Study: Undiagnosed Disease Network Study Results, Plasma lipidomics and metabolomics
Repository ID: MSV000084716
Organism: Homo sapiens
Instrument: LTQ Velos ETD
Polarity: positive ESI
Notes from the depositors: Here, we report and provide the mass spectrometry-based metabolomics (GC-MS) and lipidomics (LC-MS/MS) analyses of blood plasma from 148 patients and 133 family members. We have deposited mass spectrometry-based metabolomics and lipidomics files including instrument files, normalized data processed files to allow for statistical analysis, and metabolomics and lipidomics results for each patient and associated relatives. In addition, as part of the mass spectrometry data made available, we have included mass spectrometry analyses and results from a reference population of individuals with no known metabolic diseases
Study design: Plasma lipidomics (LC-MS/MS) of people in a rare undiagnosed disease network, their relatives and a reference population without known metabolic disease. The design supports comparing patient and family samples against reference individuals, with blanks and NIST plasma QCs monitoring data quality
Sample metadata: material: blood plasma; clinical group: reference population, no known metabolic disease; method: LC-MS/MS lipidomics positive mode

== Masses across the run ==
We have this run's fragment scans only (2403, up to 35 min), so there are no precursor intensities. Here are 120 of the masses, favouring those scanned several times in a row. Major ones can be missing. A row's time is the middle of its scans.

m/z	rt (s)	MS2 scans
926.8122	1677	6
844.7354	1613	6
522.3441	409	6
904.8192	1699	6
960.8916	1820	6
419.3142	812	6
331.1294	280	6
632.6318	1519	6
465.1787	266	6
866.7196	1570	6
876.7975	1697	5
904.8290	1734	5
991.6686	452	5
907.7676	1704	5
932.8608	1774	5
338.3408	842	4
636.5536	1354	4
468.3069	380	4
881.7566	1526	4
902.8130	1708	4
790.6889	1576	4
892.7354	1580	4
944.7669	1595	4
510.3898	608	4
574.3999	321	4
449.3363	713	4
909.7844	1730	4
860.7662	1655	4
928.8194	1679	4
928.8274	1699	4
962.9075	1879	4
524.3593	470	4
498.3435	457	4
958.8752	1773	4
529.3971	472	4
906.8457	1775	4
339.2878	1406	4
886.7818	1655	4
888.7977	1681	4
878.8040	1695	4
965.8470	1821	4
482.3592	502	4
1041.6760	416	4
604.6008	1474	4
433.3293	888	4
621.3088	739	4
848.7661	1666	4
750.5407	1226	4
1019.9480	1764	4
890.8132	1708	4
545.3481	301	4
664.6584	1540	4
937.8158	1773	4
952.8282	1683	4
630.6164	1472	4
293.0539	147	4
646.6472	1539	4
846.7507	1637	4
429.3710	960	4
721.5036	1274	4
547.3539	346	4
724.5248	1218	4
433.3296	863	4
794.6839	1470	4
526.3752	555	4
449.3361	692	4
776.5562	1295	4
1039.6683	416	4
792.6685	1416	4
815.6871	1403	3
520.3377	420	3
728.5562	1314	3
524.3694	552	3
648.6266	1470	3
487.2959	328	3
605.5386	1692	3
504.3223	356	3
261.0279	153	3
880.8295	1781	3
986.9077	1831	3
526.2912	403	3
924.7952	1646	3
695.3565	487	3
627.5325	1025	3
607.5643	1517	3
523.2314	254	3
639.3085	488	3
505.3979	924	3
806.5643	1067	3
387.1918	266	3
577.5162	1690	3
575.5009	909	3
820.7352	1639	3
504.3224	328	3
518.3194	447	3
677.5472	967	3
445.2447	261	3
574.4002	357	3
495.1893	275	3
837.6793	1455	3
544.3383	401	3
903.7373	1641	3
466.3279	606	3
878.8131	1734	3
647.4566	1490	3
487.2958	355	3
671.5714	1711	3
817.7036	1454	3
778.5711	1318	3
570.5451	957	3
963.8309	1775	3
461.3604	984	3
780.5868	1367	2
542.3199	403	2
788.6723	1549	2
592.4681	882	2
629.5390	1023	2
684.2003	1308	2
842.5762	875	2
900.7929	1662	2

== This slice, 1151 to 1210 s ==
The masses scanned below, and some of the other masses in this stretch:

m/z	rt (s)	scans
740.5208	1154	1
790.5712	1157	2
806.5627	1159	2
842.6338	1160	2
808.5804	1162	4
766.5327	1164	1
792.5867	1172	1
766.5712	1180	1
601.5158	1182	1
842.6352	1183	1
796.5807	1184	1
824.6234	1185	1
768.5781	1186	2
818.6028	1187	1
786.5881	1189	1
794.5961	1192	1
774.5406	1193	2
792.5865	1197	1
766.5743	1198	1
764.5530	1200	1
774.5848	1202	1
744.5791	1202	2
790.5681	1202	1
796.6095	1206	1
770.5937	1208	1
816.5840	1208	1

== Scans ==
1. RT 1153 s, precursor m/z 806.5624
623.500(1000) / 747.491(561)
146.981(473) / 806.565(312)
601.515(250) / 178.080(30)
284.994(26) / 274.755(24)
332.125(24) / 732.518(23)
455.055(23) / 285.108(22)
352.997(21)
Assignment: Best ion formula, uncertain: C44H82NNaO8P+. Confidence 0.74. Class: Glycerophospholipids.
Peak assignments: 806.565 = C44H82NNaO8P+ precursor; 747.491 = C41H73NaO8P+ (C3H9N lost); 146.981 = C2H5NaO4P+

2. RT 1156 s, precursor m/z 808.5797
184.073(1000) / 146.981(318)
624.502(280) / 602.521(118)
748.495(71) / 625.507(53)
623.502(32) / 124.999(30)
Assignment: Tentatively the lipid PC 38:5 (C46H82NO8P, [M+H]+). Confidence 0.56.
Peak assignments: 184.073 = C5H15NO4P+

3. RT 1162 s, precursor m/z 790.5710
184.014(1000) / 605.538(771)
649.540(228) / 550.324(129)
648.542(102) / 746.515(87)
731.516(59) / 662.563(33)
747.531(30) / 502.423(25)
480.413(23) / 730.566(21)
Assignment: Best ion formula, uncertain: C46H81NO7P+. This scan alone may not settle the call.

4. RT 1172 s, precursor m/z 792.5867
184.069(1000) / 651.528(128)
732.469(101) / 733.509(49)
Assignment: Ion formula C46H83NO7P+; adduct and structure open. Some main peaks are unassigned, so the spectrum may be mixed.

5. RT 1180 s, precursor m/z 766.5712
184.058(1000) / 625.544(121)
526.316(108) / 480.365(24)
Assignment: Best ion formula, uncertain: C44H81NO7P+. This scan alone may not settle the call.

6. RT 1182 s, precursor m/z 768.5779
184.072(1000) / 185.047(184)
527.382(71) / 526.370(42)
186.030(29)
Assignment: Best ion formula, uncertain: C44H81NO7P+. What was isolated is the M+2 isotope of that ion. Confidence 0.69.

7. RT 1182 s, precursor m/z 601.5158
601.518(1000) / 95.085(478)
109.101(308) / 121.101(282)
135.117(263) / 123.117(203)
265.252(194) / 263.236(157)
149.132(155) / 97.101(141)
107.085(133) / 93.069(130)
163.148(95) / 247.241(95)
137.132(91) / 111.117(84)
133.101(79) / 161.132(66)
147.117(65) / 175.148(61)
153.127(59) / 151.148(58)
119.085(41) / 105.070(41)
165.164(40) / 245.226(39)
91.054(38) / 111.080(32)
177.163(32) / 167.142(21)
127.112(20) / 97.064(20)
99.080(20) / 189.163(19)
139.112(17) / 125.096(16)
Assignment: Likely formula C39H70O5 ([M+H-H2O]+, ion C39H69O4+). Confidence 0.84.
Peak assignments: 601.518 = C39H69O4+ precursor; 265.252 = C18H33O+; 263.236 = C18H31O+; 247.241 = C18H31+; 245.226 = C18H29+; 177.163 = C13H21+; 175.148 = C13H19+; 167.142 = C11H19O+; 165.164 = C12H21+; 163.148 = C12H19+; 161.132 = C12H17+; 153.127 = C10H17O+; 151.148 = C11H19+; 149.132 = C11H17+; 147.117 = C11H15+; 137.132 = C10H17+; 135.117 = C10H15+; 133.101 = C10H13+; 127.112 = C8H15O+; 123.117 = C9H15+; 121.101 = C9H13+; 119.085 = C9H11+; 111.117 = C8H15+; 111.080 = C7H11O+; 109.101 = C8H13+; 107.085 = C8H11+; 105.070 = C8H9+; 99.080 = C6H11O+; 97.101 = C7H13+; 97.064 = C6H9O+; 95.085 = C7H11+; 93.069 = C7H9+; 91.054 = C7H7+

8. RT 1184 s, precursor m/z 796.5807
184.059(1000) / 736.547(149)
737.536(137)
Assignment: Best ion formula, uncertain: C45H83NO8P+.
Peak assignments: 737.536 = C42H76NO7P+•; 184.059 = C8H10NO4+

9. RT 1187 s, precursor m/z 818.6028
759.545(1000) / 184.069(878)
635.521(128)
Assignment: Best ion formula, uncertain: C48H85NO7P+.

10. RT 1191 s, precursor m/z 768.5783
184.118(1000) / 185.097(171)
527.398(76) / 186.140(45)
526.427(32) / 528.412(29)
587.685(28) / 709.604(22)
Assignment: Best ion formula, uncertain: C44H81NO7P+. What was isolated is the M+2 isotope of that ion.

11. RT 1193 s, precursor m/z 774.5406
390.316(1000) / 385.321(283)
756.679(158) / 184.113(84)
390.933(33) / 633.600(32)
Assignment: Ion formula C45H77NO7P+; adduct and structure open. This scan alone may not settle the call.

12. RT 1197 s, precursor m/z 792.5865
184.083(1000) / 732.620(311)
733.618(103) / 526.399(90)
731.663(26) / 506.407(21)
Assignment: Best ion formula, uncertain: C46H83NO7P+. This scan alone may not settle the call.

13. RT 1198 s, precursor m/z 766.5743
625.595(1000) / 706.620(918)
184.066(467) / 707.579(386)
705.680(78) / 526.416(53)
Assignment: Best ion formula, uncertain: C44H81NO7P+. This scan alone may not settle the call.

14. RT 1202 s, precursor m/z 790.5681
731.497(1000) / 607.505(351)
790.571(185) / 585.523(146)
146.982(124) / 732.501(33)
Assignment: Likely formula C44H82NO7P ([M+Na]+, ion C44H82NNaO7P+). Confidence 0.75. Class: Glycerophospholipids.
Peak assignments: 790.571 = C44H82NNaO7P+ precursor; 731.497 = C41H73NaO7P+ (C3H9N lost); 585.523 = C39H69O3+; 146.982 = C2H5NaO4P+

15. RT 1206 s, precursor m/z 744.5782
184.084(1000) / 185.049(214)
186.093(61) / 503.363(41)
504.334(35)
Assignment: Best ion formula, uncertain: C42H81NO7P+. What was isolated is the M+2 isotope of that ion.

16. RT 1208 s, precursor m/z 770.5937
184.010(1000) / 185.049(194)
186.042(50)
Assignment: Best ion formula, uncertain: C44H83NO7P+. What was isolated is the M+2 isotope of that ion.

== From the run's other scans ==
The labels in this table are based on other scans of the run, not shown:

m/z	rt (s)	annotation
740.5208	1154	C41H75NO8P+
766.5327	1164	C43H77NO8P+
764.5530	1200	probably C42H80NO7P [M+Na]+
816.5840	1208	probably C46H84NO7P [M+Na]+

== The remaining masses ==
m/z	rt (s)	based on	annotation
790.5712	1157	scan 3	tentatively C46H81NO7P+
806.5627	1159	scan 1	tentatively C44H82NNaO8P+
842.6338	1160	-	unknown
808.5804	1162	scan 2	tentatively PC 38:5, C46H82NO8P [M+H]+
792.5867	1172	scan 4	probably C46H83NO7P+ (the spectrum may be mixed)
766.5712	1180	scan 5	tentatively C44H81NO7P+
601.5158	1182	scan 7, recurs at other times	probably C39H70O5 [M+H-H2O]+ (perhaps background, or a peak's tail)
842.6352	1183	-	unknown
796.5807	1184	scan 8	tentatively C45H83NO8P+
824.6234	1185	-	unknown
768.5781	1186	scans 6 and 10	perhaps an isotope peak of C44H81NO7P+
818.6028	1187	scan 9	tentatively C48H85NO7P+
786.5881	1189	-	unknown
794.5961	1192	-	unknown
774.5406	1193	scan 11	probably C45H77NO7P+
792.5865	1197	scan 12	tentatively C46H83NO7P+
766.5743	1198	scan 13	tentatively C44H81NO7P+
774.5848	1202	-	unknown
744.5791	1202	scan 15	perhaps an isotope peak of C42H81NO7P+
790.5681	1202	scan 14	probably C44H82NO7P [M+Na]+
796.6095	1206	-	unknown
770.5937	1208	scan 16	perhaps an isotope peak of C44H83NO7P+